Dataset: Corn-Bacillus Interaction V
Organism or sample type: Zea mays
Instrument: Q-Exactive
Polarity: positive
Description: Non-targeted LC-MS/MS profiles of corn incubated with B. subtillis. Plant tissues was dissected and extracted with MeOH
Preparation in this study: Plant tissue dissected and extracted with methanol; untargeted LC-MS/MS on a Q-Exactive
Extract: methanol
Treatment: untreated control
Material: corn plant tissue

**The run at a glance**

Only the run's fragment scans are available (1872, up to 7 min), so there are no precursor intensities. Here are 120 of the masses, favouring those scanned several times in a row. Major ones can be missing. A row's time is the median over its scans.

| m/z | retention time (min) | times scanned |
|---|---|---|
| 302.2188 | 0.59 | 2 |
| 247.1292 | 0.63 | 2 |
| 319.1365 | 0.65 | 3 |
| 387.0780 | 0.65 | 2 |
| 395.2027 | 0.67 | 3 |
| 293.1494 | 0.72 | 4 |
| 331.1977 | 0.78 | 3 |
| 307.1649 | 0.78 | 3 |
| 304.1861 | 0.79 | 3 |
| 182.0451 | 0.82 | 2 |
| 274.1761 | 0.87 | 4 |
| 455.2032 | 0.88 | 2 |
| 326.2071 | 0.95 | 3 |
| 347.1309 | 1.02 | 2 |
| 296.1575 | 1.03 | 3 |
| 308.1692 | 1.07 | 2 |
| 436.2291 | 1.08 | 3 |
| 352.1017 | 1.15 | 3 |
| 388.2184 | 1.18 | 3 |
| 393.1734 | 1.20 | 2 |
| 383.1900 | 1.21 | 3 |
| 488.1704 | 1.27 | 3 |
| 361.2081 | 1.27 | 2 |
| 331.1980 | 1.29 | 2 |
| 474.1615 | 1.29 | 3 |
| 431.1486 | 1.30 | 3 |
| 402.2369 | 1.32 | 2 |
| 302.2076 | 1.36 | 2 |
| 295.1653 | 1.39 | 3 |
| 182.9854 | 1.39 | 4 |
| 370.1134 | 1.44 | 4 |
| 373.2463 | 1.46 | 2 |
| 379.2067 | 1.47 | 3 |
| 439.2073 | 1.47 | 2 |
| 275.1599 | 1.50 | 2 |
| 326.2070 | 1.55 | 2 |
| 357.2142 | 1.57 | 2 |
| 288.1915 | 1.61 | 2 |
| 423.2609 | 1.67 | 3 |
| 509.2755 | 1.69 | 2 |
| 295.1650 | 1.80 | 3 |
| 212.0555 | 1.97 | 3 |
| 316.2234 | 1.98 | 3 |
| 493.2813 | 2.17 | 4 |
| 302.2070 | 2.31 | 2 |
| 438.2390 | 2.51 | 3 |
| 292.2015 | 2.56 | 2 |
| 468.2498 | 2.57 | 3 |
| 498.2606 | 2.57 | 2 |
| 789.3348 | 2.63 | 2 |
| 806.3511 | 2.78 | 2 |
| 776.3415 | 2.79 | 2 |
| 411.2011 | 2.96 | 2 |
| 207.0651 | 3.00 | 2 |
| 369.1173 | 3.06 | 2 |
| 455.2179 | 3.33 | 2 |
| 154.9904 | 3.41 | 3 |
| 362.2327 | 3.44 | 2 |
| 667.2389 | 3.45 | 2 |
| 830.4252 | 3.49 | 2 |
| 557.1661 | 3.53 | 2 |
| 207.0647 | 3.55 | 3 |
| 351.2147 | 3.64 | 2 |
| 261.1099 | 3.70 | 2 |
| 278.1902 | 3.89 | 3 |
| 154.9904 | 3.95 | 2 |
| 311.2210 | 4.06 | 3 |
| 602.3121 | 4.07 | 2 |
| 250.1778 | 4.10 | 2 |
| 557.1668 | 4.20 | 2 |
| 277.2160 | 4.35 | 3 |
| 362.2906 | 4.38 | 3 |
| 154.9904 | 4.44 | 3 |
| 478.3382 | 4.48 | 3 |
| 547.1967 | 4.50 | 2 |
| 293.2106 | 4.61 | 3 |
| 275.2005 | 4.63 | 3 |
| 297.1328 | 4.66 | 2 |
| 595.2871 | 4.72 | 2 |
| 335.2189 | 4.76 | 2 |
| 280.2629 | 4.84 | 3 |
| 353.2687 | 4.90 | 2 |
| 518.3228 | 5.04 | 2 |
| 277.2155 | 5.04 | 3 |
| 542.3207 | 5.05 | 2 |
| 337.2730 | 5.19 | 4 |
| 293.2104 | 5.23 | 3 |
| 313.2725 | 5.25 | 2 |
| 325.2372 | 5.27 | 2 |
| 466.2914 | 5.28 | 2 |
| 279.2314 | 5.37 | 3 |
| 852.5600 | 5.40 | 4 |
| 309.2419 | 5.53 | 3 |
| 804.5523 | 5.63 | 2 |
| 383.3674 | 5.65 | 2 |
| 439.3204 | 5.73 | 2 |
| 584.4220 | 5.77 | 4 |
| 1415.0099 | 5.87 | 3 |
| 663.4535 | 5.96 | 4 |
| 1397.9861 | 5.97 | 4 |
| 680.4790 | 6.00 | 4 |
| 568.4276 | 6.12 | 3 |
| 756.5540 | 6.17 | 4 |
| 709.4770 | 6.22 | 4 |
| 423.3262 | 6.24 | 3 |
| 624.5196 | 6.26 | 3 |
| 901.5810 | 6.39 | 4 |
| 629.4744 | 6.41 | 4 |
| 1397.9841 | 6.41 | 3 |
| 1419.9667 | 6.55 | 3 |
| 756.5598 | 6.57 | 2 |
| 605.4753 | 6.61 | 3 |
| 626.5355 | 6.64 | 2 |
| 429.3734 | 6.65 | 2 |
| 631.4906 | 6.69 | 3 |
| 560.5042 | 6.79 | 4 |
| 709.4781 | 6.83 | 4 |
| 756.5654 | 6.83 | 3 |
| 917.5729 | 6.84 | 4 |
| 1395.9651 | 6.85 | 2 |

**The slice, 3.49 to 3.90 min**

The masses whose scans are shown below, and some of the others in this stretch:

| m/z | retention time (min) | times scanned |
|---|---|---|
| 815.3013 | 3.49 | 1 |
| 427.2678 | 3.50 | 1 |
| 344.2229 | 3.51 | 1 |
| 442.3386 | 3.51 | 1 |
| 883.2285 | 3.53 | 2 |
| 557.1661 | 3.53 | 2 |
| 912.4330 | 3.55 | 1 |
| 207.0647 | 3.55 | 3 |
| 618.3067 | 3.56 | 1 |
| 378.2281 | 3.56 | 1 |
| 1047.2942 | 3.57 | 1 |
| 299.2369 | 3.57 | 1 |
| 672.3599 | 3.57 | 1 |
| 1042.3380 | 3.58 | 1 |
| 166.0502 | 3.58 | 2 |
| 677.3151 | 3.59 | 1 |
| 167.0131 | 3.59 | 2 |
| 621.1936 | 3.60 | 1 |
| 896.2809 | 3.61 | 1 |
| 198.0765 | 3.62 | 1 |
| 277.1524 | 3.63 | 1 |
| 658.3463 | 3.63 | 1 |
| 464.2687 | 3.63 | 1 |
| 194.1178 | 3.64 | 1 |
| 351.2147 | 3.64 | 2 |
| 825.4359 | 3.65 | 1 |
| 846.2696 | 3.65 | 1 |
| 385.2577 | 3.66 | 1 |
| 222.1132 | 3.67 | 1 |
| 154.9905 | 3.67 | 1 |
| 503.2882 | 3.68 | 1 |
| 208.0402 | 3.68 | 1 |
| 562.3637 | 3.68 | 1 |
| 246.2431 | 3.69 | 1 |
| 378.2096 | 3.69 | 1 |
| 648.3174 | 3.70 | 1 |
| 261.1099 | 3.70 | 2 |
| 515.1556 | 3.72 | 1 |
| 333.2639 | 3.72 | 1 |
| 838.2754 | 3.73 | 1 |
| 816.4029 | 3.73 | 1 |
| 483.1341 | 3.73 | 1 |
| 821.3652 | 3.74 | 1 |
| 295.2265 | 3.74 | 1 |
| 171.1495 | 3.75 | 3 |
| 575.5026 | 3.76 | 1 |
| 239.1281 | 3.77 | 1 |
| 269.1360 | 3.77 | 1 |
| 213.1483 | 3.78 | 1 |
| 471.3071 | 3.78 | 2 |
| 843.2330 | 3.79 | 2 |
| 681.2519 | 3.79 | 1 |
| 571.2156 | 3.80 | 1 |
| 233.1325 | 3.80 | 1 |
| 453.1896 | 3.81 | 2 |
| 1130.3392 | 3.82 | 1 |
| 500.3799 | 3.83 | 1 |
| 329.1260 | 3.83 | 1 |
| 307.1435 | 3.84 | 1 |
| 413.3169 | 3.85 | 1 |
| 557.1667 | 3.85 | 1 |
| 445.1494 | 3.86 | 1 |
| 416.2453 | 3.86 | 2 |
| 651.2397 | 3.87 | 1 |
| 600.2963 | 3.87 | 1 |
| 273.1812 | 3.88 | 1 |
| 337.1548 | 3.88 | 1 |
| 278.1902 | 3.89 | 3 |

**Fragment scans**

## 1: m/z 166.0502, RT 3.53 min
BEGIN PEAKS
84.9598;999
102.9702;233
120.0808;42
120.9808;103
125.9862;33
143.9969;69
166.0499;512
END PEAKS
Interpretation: Reads as calcium adduct ion (CaC2H12N3O3+).

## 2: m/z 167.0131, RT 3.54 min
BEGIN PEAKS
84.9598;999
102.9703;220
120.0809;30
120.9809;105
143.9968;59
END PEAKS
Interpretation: Likely inorganic or metal-containing ion.

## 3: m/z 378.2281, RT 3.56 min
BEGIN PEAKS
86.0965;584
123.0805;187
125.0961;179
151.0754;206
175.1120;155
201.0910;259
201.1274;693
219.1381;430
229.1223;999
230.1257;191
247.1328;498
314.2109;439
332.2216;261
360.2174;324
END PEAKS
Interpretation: C21H32NO5+; most likely C21H31NO5 as [M+H]+. No structure assigned.
Peaks:
  360.2174 C21H30NO4+
  332.2216 C20H30NO3+
  314.2109 C20H28NO2+
  247.1328 C15H19O3+
  229.1223 C15H17O2+
  219.1381 C14H19O2+
  201.1274 C14H17O+
  201.0910 C13H13O2+
  175.1120 C12H15O+
  151.0754 C9H11O2+
  125.0961 C8H13O+
  123.0805 C8H11O+
  86.0965 C5H12N+

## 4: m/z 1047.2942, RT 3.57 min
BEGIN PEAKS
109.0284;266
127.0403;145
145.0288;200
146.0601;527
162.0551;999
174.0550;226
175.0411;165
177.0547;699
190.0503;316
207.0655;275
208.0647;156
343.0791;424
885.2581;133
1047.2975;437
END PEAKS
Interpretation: Tentative composition C46H56NaO26+. Another ion of the same compound would help confirm this.

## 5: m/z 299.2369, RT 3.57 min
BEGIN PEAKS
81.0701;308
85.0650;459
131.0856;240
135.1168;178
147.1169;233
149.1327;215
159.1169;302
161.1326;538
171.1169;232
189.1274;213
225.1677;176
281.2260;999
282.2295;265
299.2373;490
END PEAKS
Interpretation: Ion formula C21H31O+; adduct and structure open. Class: Steroids and steroid derivatives.
Peaks:
  299.2373 C21H31O+ precursor
  281.2260 C21H29+
  189.1274 C13H17O+
  171.1169 C13H15+
  161.1326 C12H17+
  159.1169 C12H15+
  149.1327 C11H17+
  147.1169 C11H15+
  135.1168 C10H15+
  131.0856 C10H11+
  85.0650 C5H9O+
  81.0701 C6H9+

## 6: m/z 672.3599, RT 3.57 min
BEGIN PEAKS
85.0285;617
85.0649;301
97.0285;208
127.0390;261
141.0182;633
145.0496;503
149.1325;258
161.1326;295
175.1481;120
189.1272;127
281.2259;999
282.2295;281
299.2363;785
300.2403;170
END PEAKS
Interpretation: C33H54NO13+; most likely C33H50O13 as [M+NH4]+. No structure assigned.
Peaks:
  299.2363 C21H31O+
  281.2259 C21H29+
  189.1272 C13H17O+
  175.1481 C13H19+
  161.1326 C12H17+
  149.1325 C11H17+
  145.0496 C6H9O4+
  141.0182 C6H5O4+
  127.0390 C6H7O3+
  97.0285 C5H5O2+
  85.0649 C5H9O+
  85.0285 C4H5O2+

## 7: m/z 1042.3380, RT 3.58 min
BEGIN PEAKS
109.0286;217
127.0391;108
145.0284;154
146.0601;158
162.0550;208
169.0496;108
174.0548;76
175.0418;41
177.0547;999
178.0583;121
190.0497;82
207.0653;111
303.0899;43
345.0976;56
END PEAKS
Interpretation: Tentative composition C46H60NO26+.
Peaks:
  345.0976 C18H17O7+
  207.0653 C11H11O4+
  190.0497 C10H8NO3+
  177.0547 C10H9O3+
  174.0548 C10H8NO2+
  169.0496 C8H9O4+
  162.0550 C9H8NO2+
  145.0284 C9H5O2+
  127.0391 C6H7O3+
  109.0286 C6H5O2+

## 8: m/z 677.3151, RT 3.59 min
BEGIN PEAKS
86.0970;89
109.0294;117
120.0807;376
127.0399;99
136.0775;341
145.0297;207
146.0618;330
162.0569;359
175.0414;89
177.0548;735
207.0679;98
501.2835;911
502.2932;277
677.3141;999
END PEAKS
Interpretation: Elutes with scan 6, and together they fit one molecule, C33H50O13, as [M+NH4]+ there and [M+Na]+ here. Without that clue: Precursor loses C6H8O6 to 501.2835. Small ions: 127.0399 C6H7O3+, 120.0807 C8H10N+, 109.0294 C6H5O2+, 86.0970 C5H12N+. Commonly read as 120.0807 (phenylalanine immonium), though other structures fit.

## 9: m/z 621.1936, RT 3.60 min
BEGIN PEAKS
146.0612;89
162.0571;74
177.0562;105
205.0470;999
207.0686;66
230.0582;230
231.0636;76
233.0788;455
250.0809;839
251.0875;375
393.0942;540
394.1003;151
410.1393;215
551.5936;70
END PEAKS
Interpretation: C31H34NaO12+; most likely C31H34O12 as [M+Na]+. No structure assigned.
Peaks:
  393.0942 C20H18NaO7+
  251.0875 C11H16NaO5+
  250.0809 C11H15NaO5+•
  233.0788 C11H14NaO4+
  230.0582 C13H10O4+•
  205.0470 C9H10NaO4+
Candidates for C31H34O12 [M+Na]+, with the chance of each:
  COc1cc(C(O)C(CO)Oc2c(OC)cc(C3Oc4c(O)cc(C=CC=O)cc4C3CO)cc2OC)cc(OC)c1O (in silico) (0.12)
  COc1cc(C(O)C(CO)Oc2c(OC)cc(C3Oc4c(OC)cc(C=CC(=O)O)cc4C3CO)cc2OC)ccc1O (in silico) (0.03)
  something else (0.85)

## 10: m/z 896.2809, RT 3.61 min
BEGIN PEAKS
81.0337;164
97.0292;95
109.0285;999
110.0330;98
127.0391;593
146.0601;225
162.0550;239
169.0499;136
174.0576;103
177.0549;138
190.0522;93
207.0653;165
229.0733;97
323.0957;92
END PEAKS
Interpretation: Tentative composition C40H50NO22+. Class: Carboxylic acids and derivatives.
Peaks:
  323.0957 C12H19O10+
  207.0653 C11H11O4+
  177.0549 C10H9O3+
  169.0499 C8H9O4+
  162.0550 C9H8NO2+
  127.0391 C6H7O3+
  109.0285 C6H5O2+
  97.0292 C5H5O2+
  81.0337 C5H5O+

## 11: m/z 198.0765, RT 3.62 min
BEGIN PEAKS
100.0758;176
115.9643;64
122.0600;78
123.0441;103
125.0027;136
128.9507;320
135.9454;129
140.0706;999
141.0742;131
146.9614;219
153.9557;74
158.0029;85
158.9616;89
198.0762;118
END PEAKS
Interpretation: Tentative composition C9H12NO4+. This spectrum alone may not be enough to confirm it.
Peaks:
  198.0762 C9H12NO4+ precursor
  140.0706 C7H10NO2+
  123.0441 C7H7O2+
  122.0600 C7H8NO+
  100.0758 C5H10NO+
Candidates for C9H11NO4 [M+H]+, with the chance of each:
  2-hydroxy-N-(2-hydroxy-4-methoxyphenyl)acetamide, COc1ccc(NC(=O)CO)c(O)c1 (0.11)
  something else (0.89)

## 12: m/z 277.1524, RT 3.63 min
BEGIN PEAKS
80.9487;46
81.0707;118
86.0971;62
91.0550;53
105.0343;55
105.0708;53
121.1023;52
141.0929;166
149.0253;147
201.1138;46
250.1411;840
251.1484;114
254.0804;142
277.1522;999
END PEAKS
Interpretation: Precursor loses HCN to 250.1411. Small ions: 105.0708 C8H9+, 91.0550 C7H7+, 86.0971 C5H12N+, 81.0707 C6H9+.

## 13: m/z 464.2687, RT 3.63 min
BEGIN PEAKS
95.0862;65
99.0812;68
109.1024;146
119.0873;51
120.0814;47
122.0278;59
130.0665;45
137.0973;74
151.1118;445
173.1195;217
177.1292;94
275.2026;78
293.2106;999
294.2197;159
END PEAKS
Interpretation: Small ions: 99.0812 C6H11O+, 95.0862 C7H11+.

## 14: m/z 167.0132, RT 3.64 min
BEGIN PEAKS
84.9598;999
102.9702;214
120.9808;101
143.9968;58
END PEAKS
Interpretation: Likely inorganic or metal-containing ion.

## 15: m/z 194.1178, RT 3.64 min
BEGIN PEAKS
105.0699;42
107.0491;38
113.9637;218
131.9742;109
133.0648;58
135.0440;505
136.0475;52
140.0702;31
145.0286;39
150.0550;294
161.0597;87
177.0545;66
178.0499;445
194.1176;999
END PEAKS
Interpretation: C11H16NO2+; most likely C11H15NO2 as [M+H]+. No structure assigned.

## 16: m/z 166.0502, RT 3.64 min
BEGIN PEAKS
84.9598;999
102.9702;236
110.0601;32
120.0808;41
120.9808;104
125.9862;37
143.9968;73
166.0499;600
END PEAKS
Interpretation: Reads as calcium adduct ion (CaC2H12N3O3+).

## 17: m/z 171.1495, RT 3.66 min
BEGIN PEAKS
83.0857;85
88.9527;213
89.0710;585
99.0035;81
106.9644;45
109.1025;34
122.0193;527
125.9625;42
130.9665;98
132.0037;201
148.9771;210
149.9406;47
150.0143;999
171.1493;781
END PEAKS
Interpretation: Tentative composition C9H19N2O+. This spectrum alone may not be enough to confirm it. Much of the strong signal is not assigned to this ion.

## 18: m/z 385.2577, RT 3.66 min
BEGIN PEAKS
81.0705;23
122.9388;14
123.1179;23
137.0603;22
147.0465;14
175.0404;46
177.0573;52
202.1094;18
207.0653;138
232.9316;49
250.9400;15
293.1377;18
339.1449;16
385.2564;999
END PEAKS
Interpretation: Small ions: 123.1179 C9H15+, 81.0705 C6H9+.

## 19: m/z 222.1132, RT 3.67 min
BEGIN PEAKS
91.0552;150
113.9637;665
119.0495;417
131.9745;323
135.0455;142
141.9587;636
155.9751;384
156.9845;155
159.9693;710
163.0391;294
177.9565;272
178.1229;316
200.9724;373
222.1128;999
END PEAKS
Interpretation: Tentative composition C12H16NO3+. A better scan would help confirm this. Much of the strong signal is not assigned to this ion.

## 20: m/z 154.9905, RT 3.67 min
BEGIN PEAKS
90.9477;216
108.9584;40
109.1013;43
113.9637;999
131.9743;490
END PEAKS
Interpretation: Likely inorganic or metal-containing ion.

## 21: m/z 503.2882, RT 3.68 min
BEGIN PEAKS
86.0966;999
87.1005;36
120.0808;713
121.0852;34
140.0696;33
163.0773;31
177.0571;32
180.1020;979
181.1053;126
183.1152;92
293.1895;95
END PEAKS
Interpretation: Small ions: 120.0808 C8H10N+, 86.0966 C5H12N+. Commonly read as 120.0808 (phenylalanine immonium), 86.0966 (leucine or isoleucine immonium), though other structures fit.

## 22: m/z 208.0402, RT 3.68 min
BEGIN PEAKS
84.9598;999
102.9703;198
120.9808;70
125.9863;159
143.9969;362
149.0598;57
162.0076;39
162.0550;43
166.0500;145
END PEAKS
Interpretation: Reads as calcium adduct ion (CaC7H10N3O2+).

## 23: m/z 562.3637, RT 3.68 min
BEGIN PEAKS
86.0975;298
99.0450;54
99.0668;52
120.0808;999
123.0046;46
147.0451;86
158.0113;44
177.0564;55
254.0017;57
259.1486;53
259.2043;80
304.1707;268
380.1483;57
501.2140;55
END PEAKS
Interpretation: Small ions: 120.0808 C8H10N+, 99.0450 C5H7O2+, 86.0975 C5H12N+. Commonly read as 120.0808 (phenylalanine immonium), 86.0975 (leucine or isoleucine immonium), though other structures fit.

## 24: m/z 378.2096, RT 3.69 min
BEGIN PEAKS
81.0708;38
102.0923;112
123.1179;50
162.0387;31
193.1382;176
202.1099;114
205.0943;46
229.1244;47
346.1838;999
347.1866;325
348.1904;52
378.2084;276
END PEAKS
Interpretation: Precursor loses CH4O to 346.1838. Small ions: 123.1179 C9H15+, 102.0923 C5H12NO+.

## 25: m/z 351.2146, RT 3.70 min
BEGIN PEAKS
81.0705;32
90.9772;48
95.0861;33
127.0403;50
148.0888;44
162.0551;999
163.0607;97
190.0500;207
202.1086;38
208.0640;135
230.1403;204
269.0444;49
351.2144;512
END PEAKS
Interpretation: Tentative composition C18H32NaO5+. This spectrum alone may not be enough to confirm it. Much of the strong signal is not assigned to this ion.

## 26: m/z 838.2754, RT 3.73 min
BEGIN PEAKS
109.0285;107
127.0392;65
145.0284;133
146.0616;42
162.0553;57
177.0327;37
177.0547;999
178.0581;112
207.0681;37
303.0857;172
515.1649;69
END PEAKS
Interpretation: Smiglaside C (Not validated), COc1cc(C=CC(=O)OCC2OC(CO)(OC3OC(COC(C)=O)C(OC(C)=O)C(O)C3OC(C)=O)C(OC(=O)C=Cc3ccc(O)c(OC)c3)C2O)ccc1O or a close isomer (C38H44O20, [M+NH4]+). Class: Carboxylic acids and derivatives.
Peaks:
  303.0857 C16H15O6+
  177.0547 C10H9O3+
  162.0553 C9H8NO2+
  145.0284 C9H5O2+
  127.0392 C6H7O3+
  109.0285 C6H5O2+
Candidates for C38H44O20 [M+NH4]+, with the chance of each:
  Smiglaside C (Not validated), COc1cc(C=CC(=O)OCC2OC(CO)(OC3OC(COC(C)=O)C(OC(C)=O)C(O)C3OC(C)=O)C(OC(=O)C=Cc3ccc(O)c(OC)c3)C2O)ccc1O (0.35)
  COc1cc(C=CC(=O)OCC2OC(COC(C)=O)(OC3OC(COC(C)=O)C(O)C(O)C3O)C(OC(=O)C=Cc3ccc(O)c(OC)c3)C2OC(C)=O)ccc1O (0.03)
  something else (0.62)

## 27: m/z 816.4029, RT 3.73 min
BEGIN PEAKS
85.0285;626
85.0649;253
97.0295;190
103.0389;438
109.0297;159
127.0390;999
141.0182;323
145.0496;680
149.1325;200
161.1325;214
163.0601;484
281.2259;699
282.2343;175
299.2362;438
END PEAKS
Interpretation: Small ions: 161.1325 C12H17+, 149.1325 C11H17+, 103.0389 C4H7O3+, 97.0295 C5H5O2+, 85.0285 C4H5O2+.

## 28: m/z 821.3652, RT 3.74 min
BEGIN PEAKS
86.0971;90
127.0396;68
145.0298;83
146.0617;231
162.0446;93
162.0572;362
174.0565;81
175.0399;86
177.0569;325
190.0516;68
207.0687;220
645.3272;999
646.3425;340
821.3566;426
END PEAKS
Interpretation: Small ions: 127.0396 C6H7O3+, 86.0971 C5H12N+.

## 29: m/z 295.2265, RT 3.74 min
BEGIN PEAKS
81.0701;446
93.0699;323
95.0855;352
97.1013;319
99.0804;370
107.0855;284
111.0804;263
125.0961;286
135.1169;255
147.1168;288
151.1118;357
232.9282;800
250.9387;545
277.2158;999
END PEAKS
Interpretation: Tentative composition C18H31O3+.
Peaks:
  277.2158 C18H29O2+
  151.1118 C10H15O+
  147.1168 C11H15+
  135.1169 C10H15+
  125.0961 C8H13O+
  111.0804 C7H11O+
  107.0855 C8H11+
  99.0804 C6H11O+
  97.1013 C7H13+
  95.0855 C7H11+
  93.0699 C7H9+
  81.0701 C6H9+

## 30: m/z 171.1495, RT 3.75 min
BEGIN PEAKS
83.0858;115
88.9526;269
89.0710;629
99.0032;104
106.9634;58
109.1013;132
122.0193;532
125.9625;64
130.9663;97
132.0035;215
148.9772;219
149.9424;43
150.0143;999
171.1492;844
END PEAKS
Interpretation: Tentative composition C9H19N2O+. This spectrum alone may not be enough to confirm it. Much of the strong signal is not assigned to this ion.

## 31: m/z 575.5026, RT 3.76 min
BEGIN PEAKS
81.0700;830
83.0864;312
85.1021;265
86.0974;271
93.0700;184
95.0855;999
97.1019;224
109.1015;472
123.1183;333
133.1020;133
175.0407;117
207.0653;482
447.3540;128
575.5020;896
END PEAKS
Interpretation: Small ions: 133.1020 C10H13+, 109.1015 C8H13+, 97.1019 C7H13+, 95.0855 C7H11+, 93.0700 C7H9+, 86.0974 C5H12N+, 85.1021 C6H13+, 83.0864 C6H11+, 81.0700 C6H9+. Commonly read as 86.0974 (leucine or isoleucine immonium), though other structures fit.

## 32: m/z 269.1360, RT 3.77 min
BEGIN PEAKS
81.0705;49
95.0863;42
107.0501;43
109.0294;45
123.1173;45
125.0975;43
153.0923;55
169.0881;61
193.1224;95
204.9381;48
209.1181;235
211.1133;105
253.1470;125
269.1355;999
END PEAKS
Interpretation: C12H22NaO5+; most likely C12H22O5 as [M+Na]+. No structure assigned. A better scan would help confirm this.
Peaks:
  269.1355 C12H22NaO5+ precursor
  209.1181 C12H17O3+
  193.1224 C12H17O2+
  123.1173 C9H15+
  109.0294 C6H5O2+
  107.0501 C7H7O+
  95.0863 C7H11+
  81.0705 C6H9+

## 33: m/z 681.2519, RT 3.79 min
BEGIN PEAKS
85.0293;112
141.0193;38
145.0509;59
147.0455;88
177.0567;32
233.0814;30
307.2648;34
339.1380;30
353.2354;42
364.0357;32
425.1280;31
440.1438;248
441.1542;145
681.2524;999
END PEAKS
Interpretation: Small ions: 141.0193 C6H5O4+, 85.0293 C4H5O2+.

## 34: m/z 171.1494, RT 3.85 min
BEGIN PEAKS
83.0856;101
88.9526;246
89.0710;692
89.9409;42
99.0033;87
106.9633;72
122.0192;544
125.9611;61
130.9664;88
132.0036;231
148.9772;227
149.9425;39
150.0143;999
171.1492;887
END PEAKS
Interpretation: Tentative composition C9H19N2O+. This spectrum alone may not be enough to confirm it. Much of the strong signal is not assigned to this ion.

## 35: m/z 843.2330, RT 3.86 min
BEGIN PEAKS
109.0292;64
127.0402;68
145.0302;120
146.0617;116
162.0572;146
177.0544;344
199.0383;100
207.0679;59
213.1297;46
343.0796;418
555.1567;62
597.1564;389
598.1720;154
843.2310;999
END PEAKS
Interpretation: Appears at about the same time as scan 26, and the two masses fit one molecule, C38H44O20, as [M+NH4]+ there and [M+Na]+ here. Without that clue: Tentatively COc1cc(C=CC(=O)OCC2OC(COC(C)=O)(OC3OC(COC(C)=O)C(O)C(O)C3OC(C)=O)C(OC(=O)C=Cc3ccc(O)c(OC)c3)C2O)ccc1O or a related isomer (C38H44O20, [M+Na]+). Class: Carboxylic acids and derivatives.
Peaks:
  843.2310 C38H44NaO20+ precursor
  199.0383 C12H7O3+
  177.0544 C10H9O3+
  109.0292 C6H5O2+

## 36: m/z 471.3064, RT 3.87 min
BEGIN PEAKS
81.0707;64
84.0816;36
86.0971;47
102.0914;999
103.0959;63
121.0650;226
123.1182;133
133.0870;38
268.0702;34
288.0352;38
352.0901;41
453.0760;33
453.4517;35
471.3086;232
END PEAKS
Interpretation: C24H43N2O7+; most likely C24H42N2O7 as [M+H]+. No structure assigned.
Peaks:
  471.3086 C24H43N2O7+ precursor
  121.0650 C8H9O+
  102.0914 C5H12NO+
  86.0971 C5H12N+
  81.0707 C6H9+

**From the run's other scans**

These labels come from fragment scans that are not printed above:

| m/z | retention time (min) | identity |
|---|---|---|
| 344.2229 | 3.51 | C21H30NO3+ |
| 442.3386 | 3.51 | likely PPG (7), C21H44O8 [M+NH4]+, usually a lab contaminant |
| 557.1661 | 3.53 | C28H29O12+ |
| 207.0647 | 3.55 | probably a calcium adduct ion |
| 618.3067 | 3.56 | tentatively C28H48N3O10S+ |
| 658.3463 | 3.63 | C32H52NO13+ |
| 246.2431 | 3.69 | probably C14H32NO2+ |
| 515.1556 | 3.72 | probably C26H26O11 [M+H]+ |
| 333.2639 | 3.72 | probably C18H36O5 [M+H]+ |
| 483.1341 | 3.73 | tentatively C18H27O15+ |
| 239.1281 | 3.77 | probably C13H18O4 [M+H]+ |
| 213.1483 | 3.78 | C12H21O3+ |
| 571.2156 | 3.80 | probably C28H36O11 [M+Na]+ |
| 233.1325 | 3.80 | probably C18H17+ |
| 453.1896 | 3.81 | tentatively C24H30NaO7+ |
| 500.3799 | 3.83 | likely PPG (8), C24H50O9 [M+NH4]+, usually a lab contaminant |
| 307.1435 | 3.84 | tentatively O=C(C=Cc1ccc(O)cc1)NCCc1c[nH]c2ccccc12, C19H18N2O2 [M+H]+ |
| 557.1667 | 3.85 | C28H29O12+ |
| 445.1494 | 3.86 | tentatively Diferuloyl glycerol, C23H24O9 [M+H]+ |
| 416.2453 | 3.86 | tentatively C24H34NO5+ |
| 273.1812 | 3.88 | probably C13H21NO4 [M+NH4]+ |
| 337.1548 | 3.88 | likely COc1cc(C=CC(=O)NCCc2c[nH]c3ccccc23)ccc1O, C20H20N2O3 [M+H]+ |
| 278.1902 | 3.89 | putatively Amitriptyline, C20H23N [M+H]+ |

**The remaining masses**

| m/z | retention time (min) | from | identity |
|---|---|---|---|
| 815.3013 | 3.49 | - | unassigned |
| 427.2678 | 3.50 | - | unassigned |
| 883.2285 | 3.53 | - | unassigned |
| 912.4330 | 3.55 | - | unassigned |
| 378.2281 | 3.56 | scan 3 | probably C21H31NO5 [M+H]+ |
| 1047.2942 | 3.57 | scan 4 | tentatively C46H56NaO26+ |
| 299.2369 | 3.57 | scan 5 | C21H31O+ |
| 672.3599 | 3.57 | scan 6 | probably C33H50O13 [M+NH4]+ |
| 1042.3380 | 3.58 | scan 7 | tentatively C46H60NO26+ |
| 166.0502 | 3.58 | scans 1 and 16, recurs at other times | probably a calcium adduct ion (perhaps background, or a peak's tail) |
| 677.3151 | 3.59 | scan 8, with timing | probably [M+Na]+ of the molecule that gives 672.3599 (C33H50O13) |
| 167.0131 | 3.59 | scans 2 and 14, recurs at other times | probably an inorganic or metal-containing ion (perhaps background, or a peak's tail) |
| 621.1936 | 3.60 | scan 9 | probably C31H34O12 [M+Na]+ |
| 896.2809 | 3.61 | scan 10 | tentatively C40H50NO22+ |
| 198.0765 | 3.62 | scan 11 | tentatively C9H12NO4+ |
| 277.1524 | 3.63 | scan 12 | unassigned |
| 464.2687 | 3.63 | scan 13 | unassigned |
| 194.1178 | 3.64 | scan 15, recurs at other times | probably C11H15NO2 [M+H]+ (perhaps background, or a peak's tail) |
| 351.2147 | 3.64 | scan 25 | tentatively C18H32NaO5+ (the spectrum may be mixed) |
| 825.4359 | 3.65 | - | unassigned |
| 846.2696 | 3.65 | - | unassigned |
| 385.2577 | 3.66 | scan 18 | unassigned |
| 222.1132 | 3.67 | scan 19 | tentatively C12H16NO3+ (the spectrum may be mixed) |
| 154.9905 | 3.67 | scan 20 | probably an inorganic or metal-containing ion |
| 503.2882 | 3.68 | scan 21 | unassigned |
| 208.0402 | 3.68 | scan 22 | probably a calcium adduct ion |
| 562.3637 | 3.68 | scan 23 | unassigned |
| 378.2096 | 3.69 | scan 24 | unassigned |
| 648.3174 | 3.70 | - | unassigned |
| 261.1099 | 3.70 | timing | probably [M+Na]+ of the molecule that gives 239.1281 (C13H18O4) |
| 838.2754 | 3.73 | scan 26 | Smiglaside C (Not validated) or an isomer, C38H44O20 [M+NH4]+ |
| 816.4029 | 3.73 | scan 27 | unassigned |
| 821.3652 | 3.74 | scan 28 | unassigned |
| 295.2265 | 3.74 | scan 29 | tentatively C18H31O3+ |
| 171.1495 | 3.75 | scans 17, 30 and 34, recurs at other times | tentatively C9H19N2O+ (the spectrum may be mixed) (perhaps background, or a peak's tail) |
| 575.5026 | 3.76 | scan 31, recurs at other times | unassigned (perhaps background, or a peak's tail) |
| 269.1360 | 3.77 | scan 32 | probably C12H22O5 [M+Na]+ |
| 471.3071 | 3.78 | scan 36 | probably C24H42N2O7 [M+H]+ |
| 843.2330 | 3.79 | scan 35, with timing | tentatively COc1cc(C=CC(=O)OCC2OC(COC(C)=O)(OC3OC(COC(C)=O)C(O)C(O)C3OC(C)=O)C(OC(=O)C=Cc3ccc(O)c(OC)c3)C2O)ccc1O or an isomer, C38H44O20 [M+Na]+, though it may just be [M+Na]+ of the molecule that gives 838.2754 (Smiglaside C (Not validated) or an isomer) |
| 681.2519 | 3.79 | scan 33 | unassigned |
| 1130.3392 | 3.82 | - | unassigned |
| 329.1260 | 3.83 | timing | probably [M+Na]+ of the molecule that gives 307.1435 (tentatively O=C(C=Cc1ccc(O)cc1)NCCc1c[nH]c2ccccc12) |
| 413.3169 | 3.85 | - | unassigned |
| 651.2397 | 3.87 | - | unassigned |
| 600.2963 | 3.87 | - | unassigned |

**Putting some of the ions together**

- At 3.57 min, 2 masses probably come from one molecule, C33H50O13: 672.3599 [M+NH4]+ and 677.3151 [M+Na]+.
- At 3.77 min, 2 masses probably come from one molecule, C13H18O4: 239.1281 [M+H]+ and 261.1099 [M+Na]+.
- At 3.84 min, 2 masses probably come from one molecule, tentatively O=C(C=Cc1ccc(O)cc1)NCCc1c[nH]c2ccccc12 (C19H18N2O2): 307.1435 [M+H]+ and 329.1260 [M+Na]+.